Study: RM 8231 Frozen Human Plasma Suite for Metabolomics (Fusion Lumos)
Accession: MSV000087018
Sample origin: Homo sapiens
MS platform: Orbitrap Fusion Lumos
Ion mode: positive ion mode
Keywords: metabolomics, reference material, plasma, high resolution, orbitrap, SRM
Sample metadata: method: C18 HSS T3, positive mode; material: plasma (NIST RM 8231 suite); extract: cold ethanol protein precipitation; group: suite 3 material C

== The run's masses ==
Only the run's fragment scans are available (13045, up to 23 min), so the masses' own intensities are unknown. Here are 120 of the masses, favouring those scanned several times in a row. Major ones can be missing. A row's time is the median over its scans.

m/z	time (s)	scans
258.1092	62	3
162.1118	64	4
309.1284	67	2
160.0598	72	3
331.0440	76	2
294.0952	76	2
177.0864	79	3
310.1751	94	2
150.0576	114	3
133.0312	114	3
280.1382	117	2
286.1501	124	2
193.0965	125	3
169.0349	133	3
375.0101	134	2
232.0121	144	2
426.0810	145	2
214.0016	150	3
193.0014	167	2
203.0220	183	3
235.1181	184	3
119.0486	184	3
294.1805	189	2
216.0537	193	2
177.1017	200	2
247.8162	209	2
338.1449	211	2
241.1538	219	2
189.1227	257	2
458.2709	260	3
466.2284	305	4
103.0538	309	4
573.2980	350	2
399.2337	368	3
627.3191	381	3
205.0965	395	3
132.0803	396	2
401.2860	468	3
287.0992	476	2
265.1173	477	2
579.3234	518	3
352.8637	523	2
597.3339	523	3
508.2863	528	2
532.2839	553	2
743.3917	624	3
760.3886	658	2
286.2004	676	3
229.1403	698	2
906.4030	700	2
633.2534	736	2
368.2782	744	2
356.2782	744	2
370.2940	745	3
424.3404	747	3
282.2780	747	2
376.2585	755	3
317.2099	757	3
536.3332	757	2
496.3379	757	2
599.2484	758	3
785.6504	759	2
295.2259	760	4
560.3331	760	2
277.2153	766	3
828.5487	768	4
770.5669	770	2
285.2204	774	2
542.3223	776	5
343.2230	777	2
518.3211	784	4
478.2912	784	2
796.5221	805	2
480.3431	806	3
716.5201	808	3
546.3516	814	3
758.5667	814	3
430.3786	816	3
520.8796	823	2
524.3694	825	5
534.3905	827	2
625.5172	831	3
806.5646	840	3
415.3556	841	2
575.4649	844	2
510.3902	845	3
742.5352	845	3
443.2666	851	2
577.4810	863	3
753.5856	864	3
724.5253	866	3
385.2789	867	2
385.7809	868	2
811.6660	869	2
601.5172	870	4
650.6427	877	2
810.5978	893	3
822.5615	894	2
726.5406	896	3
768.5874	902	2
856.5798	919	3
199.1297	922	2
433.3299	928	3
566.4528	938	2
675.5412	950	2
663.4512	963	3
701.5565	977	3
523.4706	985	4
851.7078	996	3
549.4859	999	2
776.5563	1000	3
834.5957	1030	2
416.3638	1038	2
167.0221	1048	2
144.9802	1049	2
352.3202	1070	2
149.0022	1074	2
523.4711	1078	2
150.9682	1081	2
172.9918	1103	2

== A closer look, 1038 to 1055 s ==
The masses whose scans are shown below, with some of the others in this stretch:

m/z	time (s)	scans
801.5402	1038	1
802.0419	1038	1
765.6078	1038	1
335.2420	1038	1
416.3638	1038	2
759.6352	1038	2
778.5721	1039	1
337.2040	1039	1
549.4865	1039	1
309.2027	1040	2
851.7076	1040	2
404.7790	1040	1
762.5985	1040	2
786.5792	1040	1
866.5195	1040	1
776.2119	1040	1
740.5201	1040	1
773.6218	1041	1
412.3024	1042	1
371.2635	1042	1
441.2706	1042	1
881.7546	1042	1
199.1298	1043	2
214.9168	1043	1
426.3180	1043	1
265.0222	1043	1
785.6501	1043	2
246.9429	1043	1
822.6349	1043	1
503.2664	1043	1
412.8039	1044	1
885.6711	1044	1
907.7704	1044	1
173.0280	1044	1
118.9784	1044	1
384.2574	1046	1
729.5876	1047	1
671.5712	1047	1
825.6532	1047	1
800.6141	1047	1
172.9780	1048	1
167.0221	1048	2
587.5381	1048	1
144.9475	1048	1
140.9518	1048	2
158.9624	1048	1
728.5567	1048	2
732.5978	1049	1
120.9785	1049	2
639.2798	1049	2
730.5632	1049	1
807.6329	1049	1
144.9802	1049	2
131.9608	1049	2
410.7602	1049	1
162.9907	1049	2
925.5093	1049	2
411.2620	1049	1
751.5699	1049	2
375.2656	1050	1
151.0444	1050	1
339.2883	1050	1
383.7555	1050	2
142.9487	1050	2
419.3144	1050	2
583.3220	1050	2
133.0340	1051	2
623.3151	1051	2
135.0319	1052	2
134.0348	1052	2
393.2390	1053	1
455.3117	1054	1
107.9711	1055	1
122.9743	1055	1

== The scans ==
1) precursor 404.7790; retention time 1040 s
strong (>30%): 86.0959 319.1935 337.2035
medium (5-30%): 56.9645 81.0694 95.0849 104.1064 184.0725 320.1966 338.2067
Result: By mass alone: 104.1064 C5H14NO+, 95.0849 C7H11+, 86.0959 C5H12N+, 81.0694 C6H9+. Formula: undetermined. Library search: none.

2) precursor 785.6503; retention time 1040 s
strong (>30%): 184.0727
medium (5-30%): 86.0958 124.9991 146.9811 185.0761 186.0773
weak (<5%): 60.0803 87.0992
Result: [M+H]+ of SM 40:2;O2, C45H89N2O6P. (p = 0.99).
Annotated peaks:
  86.0958 C5H12N+
  124.9991 C2H6O4P+
  184.0727 C5H15NO4P+

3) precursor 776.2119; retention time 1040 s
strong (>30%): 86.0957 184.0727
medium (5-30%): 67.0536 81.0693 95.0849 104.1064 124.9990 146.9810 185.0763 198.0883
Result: By mass alone: 104.1064 C5H14NO+, 95.0849 C7H11+, 86.0957 C5H12N+, 81.0693 C6H9+, 67.0536 C5H7+. Formula: undetermined. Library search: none.

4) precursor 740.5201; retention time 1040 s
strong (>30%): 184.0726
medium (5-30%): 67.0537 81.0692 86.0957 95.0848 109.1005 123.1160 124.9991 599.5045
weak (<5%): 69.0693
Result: Composition C41H75NO8P+; not identified further. (p = 1.00).
Annotated peaks:
  67.0537 C5H7+
  69.0693 C5H9+
  81.0692 C6H9+
  86.0957 C5H12N+
  95.0848 C7H11+
  109.1005 C8H13+
  123.1160 C9H15+
  124.9991 C2H6O4P+
  184.0726 C5H15NO4P+

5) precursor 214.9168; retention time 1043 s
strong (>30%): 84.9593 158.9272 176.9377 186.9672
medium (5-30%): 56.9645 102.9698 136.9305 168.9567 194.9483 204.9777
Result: Reads as inorganic or metal-containing ion. (p = 0.80)

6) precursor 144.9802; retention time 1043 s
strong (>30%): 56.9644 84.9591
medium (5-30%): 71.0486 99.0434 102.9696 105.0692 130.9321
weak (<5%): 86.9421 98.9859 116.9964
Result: Reads as inorganic or metal-containing ion. A better scan would help confirm this. (p = 0.78)

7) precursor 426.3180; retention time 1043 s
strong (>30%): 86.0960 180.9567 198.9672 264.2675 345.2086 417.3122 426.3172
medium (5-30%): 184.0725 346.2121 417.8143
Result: By mass alone: 86.0960 C5H12N+. Formula: undetermined. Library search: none.

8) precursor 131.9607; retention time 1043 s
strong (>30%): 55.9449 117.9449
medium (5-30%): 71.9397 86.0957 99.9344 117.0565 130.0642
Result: Reads as inorganic or metal-containing ion. A better scan would help confirm this. (p = 0.78)

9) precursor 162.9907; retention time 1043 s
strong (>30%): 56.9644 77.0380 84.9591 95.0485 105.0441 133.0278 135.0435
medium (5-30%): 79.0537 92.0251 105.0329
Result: Reads as calcium adduct ion (CaC3H7O5+). (p = 0.51)

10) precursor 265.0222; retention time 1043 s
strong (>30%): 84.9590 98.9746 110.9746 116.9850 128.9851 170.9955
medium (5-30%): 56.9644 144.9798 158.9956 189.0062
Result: Neutral losses: C6H12O6 to 84.9590. Formula: undetermined. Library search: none.

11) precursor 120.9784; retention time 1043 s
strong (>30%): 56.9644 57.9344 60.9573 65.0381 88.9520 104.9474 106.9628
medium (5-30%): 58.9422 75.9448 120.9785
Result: Reads as inorganic or metal-containing ion. (p = 0.80)

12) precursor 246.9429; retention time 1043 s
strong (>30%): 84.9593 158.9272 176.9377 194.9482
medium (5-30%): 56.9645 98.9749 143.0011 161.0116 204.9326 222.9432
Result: Reads as inorganic or metal-containing ion. (p = 0.80)

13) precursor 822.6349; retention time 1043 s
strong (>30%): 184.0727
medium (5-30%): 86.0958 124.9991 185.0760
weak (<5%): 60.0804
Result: Likely the lipid PC O-40:5 (C48H88NO7P, [M+H]+). (p = 0.89).
Annotated peaks:
  86.0958 C5H12N+
  124.9991 C2H6O4P+
  184.0727 C5H15NO4P+

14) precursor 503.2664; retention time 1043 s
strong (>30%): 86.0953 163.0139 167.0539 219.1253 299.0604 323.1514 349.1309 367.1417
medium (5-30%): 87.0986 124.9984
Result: Formula: undetermined. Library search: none.

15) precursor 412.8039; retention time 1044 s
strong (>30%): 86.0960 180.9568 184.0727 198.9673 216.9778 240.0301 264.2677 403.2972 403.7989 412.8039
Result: By mass alone: 86.0960 C5H12N+. Formula: undetermined. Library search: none.

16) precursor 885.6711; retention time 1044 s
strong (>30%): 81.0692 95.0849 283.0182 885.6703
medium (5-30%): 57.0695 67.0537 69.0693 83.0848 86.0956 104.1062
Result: By mass alone: 104.1062 C5H14NO+, 95.0849 C7H11+, 86.0956 C5H12N+, 83.0848 C6H11+, 81.0692 C6H9+, 69.0693 C5H9+, 67.0537 C5H7+, 57.0695 C4H9+. Formula: undetermined. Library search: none.

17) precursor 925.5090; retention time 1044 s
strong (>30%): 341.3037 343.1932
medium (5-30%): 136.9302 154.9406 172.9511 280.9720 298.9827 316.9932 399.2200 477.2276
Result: Formula: undetermined. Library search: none.

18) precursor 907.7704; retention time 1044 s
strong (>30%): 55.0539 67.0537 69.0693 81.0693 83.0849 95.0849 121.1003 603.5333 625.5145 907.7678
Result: By mass alone: 121.1003 C9H13+, 95.0849 C7H11+, 83.0849 C6H11+, 81.0693 C6H9+, 69.0693 C5H9+, 67.0537 C5H7+, 55.0539 C4H7+. Formula: undetermined. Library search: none.

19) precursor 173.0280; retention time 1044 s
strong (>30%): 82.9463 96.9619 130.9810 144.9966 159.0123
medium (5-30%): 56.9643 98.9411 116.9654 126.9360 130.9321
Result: Reads as inorganic or metal-containing ion. (p = 0.80)

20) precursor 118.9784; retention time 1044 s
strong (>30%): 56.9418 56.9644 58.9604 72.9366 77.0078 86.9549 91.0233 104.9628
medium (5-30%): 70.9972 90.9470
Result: Reads as iron adduct ion (FeC2H7O2+). (p = 0.97)

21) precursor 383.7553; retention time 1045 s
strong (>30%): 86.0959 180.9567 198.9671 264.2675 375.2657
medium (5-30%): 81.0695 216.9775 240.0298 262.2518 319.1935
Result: By mass alone: 86.0959 C5H12N+, 81.0695 C6H9+. Formula: undetermined. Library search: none.

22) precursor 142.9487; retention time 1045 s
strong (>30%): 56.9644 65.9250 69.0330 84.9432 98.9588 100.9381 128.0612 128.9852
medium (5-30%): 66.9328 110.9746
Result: Neutral losses: C2H2O to 100.9381, CO2 to 98.9588. Formula: undetermined. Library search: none.

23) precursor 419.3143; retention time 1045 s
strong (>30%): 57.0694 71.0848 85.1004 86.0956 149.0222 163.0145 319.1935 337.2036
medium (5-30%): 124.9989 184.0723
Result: By mass alone: 86.0956 C5H12N+, 85.1004 C6H13+, 71.0848 C5H11+, 57.0694 C4H9+. Formula: undetermined. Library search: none.

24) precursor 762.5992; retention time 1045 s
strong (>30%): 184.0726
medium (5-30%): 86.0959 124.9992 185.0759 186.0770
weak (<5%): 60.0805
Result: PC 34:0, C42H84NO8P, [M+H]+; phosphatidylcholine by its class-specific fragments. Sum composition; the individual chains are not resolved.
Annotated peaks:
  86.0959 C5H12N+
  124.9992 C2H6O4P+
  184.0726 C5H15NO4P+

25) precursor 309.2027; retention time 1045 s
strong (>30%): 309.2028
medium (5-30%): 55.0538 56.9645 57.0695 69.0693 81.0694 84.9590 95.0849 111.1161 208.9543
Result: C16H30NaO4+; most likely C16H30O4 as [M+Na]+. No structure assigned. (p = 0.98).
Annotated peaks:
  55.0538 C4H7+
  57.0695 C4H9+
  69.0693 C5H9+
  81.0694 C6H9+
  95.0849 C7H11+
  111.1161 C8H15+ (loss of C8H15NaO4)
  309.2028 C16H30NaO4+ precursor

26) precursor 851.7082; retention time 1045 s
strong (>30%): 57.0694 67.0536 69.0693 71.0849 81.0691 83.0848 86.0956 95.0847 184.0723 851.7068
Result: By mass alone: 95.0847 C7H11+, 86.0956 C5H12N+, 83.0848 C6H11+, 81.0691 C6H9+, 71.0849 C5H11+, 69.0693 C5H9+, 67.0536 C5H7+, 57.0694 C4H9+. Formula: undetermined. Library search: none.

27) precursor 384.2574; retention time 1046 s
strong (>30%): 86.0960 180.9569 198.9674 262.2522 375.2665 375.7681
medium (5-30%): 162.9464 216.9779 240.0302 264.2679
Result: By mass alone: 86.0960 C5H12N+. Formula: undetermined. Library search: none.

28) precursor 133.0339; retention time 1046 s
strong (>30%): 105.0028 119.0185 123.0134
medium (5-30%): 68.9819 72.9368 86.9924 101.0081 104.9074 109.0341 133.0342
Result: Reads as magnesium adduct ion (MgC3H9O4+). (p = 0.97)

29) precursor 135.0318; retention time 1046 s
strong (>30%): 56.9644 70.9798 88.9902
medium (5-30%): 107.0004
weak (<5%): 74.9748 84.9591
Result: Neutral losses: C2H4 to 107.0004, C2H6O to 88.9902. Formula: undetermined. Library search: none.

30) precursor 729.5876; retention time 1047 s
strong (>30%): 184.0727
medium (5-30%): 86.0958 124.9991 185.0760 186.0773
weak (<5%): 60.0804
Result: Fragments are those of a sphingomyelin. Mass fits SM 36:2;O2, C41H81N2O6P, as [M+H]+. Sum composition; the individual chains are not resolved.
Annotated peaks:
  86.0958 C5H12N+
  124.9991 C2H6O4P+
  184.0727 C5H15NO4P+

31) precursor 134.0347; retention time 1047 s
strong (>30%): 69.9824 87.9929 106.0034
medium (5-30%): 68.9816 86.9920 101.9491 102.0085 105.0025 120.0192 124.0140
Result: Neutral losses: C2H4 to 106.0034, C2H6O to 87.9929. Formula: undetermined. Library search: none.

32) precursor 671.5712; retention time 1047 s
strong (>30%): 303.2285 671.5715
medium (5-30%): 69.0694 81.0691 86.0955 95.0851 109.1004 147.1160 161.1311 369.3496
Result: Tentatively the lipid CE 18:2 (C45H76O2, [M+Na]+).

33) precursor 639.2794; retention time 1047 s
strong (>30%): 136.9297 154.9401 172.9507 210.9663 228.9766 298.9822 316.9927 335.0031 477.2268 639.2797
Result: Neutral losses: C6H10O5 to 477.2268. Formula: undetermined. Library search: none.

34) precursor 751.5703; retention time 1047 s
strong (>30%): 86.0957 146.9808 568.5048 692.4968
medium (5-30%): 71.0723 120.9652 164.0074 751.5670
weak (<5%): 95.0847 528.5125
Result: Comes out with scan 30, and the two masses fit one molecule, C41H81N2O6P, as [M+H]+ there and [M+Na]+ here. The ion is then C41H81N2NaO6P+.
Annotated peaks:
  86.0957 C5H12N+
  95.0847 C7H11+
  146.9808 C2H5NaO4P+
  164.0074 C2H8NNaO4P+
  568.5048 C38H66NO2+
  751.5670 C41H81N2NaO6P+ precursor

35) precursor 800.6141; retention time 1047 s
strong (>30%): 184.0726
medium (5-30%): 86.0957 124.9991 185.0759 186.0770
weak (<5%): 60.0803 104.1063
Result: Composition C45H87NO8P+; not identified further. (p = 1.00).
Annotated peaks:
  86.0957 C5H12N+
  124.9991 C2H6O4P+
  184.0726 C5H15NO4P+

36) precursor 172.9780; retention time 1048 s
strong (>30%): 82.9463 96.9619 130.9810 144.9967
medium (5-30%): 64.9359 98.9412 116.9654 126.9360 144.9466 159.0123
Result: Reads as inorganic or metal-containing ion. (p = 0.80)

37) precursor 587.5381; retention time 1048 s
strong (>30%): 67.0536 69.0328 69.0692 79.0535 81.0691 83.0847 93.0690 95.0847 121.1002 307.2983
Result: C39H71O3+; most likely C39H70O3 as [M+H]+. No structure assigned. (p = 0.75).
Structure candidates for C39H70O3 [M+H]+, most likely first:
  2-[(Z)-octadec-9-enoyl]-4-oxohenicos-12-enal, CCCCCCCCC=CCCCCCCCC(=O)CC(C=O)C(=O)CCCCCCCC=CCCCCCCCC 7%
  CCCCCC=CCC=CCCCCCCCC(=O)OCCCC(=O)CCCCCCCC=CCCCCCCCC (in silico) 6%
  CCCCCC=CCC=CCCCCCCCCC(O)CCOC(=O)CCCCCCCC=CCC=CCCCCC 4%
  other 83%
Annotated peaks:
  67.0536 C5H7+
  69.0328 C4H5O+
  69.0692 C5H9+
  79.0535 C6H7+
  81.0691 C6H9+
  83.0847 C6H11+
  93.0690 C7H9+
  95.0847 C7H11+
  121.1002 C9H13+
  307.2983 C21H39O+

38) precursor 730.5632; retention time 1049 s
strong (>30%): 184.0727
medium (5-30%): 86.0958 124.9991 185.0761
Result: Best ion formula, uncertain: C41H79NO7P+. What was isolated is the M+2 isotope of that ion. (p = 0.53)

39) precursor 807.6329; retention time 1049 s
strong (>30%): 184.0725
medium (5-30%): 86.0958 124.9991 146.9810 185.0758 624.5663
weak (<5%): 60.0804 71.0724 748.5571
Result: Best ion formula, uncertain: C45H89N2NaO6P+. (p = 0.77).
Annotated peaks:
  86.0958 C5H12N+
  146.9810 C2H5NaO4P+
  748.5571 C42H80NNaO6P+ (loss of C3H9N)

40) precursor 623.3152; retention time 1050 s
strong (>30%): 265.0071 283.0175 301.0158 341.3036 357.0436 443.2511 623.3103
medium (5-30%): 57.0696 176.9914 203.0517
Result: Tentatively the lipid LPI 18:0 (C27H53O12P, [M+Na]+). (p = 0.69).
Annotated peaks:
  57.0696 C4H9+
  176.9914 C3H7NaO5P+
  203.0517 C6H12NaO6+
  265.0071 C6H11NaO8P+
  283.0175 C6H13NaO9P+
  341.3036 C21H41O3+
  443.2511 C21H41NaO6P+ (loss of C6H12O6)
  623.3103 C27H53NaO12P+ precursor

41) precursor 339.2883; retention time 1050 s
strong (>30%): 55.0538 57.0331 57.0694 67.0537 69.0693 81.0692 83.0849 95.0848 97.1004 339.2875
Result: C21H39O3+; most likely C21H40O4 as [M+H-H2O]+. No structure assigned. (p = 0.93).
Annotated peaks:
  55.0538 C4H7+
  57.0331 C3H5O+
  57.0694 C4H9+
  67.0537 C5H7+
  69.0693 C5H9+
  81.0692 C6H9+
  83.0849 C6H11+
  95.0848 C7H11+
  97.1004 C7H13+
  339.2875 C21H39O3+ precursor

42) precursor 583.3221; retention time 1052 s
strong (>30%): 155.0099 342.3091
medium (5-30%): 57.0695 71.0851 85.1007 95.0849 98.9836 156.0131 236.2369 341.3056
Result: Likely the lipid LPI 18:0 (C27H53O12P, [M+H-H2O]+). (p = 0.86).
Annotated peaks:
  57.0695 C4H9+
  71.0851 C5H11+
  85.1007 C6H13+
  95.0849 C7H11+
  98.9836 H4O4P+
  155.0099 C3H8O5P+

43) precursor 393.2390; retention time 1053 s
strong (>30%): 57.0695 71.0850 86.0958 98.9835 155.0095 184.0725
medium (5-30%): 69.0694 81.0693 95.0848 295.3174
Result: By mass alone: 95.0848 C7H11+, 86.0958 C5H12N+, 81.0693 C6H9+, 71.0850 C5H11+, 69.0694 C5H9+, 57.0695 C4H9+. Formula: undetermined. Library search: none.

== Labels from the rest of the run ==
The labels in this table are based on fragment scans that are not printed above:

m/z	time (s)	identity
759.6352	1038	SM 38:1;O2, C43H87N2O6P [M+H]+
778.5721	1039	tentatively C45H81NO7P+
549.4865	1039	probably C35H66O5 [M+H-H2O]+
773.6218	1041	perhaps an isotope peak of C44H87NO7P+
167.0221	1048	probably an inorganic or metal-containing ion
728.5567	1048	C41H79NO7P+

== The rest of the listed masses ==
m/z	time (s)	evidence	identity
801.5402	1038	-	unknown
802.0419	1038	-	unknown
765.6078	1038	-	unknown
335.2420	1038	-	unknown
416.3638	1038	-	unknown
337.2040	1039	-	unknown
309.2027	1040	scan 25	probably C16H30O4 [M+Na]+
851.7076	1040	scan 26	unknown
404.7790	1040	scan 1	unknown
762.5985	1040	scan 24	PC 34:0, C42H84NO8P [M+H]+
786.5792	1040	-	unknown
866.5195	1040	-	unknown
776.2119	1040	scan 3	unknown
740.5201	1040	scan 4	C41H75NO8P+
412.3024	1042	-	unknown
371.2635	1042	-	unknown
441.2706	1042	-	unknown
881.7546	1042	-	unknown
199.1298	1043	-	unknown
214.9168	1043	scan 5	probably an inorganic or metal-containing ion
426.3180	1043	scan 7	unknown
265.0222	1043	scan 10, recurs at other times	unknown (perhaps background, or a peak's tail)
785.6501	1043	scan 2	SM 40:2;O2, C45H89N2O6P [M+H]+
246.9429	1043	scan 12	probably an inorganic or metal-containing ion
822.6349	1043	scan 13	likely PC O-40:5, C48H88NO7P [M+H]+
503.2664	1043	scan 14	unknown
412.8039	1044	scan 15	unknown
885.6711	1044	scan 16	unknown
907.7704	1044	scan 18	unknown
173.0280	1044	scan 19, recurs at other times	probably an inorganic or metal-containing ion (perhaps background, or a peak's tail)
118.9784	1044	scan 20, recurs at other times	probably an iron adduct ion (perhaps background, or a peak's tail)
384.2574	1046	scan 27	unknown
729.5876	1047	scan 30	SM 36:2;O2, C41H81N2O6P [M+H]+
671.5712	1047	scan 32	tentatively CE 18:2, C45H76O2 [M+Na]+
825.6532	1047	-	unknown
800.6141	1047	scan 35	C45H87NO8P+
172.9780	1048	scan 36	probably an inorganic or metal-containing ion
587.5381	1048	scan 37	probably C39H70O3 [M+H]+
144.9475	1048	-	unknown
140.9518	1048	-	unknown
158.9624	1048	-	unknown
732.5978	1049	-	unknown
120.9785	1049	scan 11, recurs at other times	probably an inorganic or metal-containing ion (perhaps background, or a peak's tail)
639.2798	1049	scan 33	unknown
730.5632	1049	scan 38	perhaps an isotope peak of C41H79NO7P+
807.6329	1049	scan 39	tentatively C45H89N2NaO6P+
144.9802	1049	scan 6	probably an inorganic or metal-containing ion
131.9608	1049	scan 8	probably an inorganic or metal-containing ion
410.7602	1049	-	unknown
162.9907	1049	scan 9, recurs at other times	probably a calcium adduct ion (perhaps background, or a peak's tail)
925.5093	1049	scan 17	unknown
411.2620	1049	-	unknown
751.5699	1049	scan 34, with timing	probably [M+Na]+ of the molecule that gives 729.5876 (SM 36:2;O2)
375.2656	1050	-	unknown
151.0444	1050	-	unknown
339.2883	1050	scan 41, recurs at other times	probably C21H40O4 [M+H-H2O]+ (perhaps background, or a peak's tail)
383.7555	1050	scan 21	unknown
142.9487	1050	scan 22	unknown
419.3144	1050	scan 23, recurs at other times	unknown (perhaps background, or a peak's tail)
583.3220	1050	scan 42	likely LPI 18:0, C27H53O12P [M+H-H2O]+
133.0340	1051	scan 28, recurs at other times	probably a magnesium adduct ion (perhaps background, or a peak's tail)
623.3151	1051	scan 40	tentatively LPI 18:0, C27H53O12P [M+Na]+
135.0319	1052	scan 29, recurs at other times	unknown (perhaps background, or a peak's tail)
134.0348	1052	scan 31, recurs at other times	unknown (perhaps background, or a peak's tail)
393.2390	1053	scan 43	unknown
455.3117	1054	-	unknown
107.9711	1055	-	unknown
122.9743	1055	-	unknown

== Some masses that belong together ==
- At 1047 s, 2 masses probably come from one molecule, SM 36:2;O2 (C41H81N2O6P): 729.5876 [M+H]+ and 751.5699 [M+Na]+.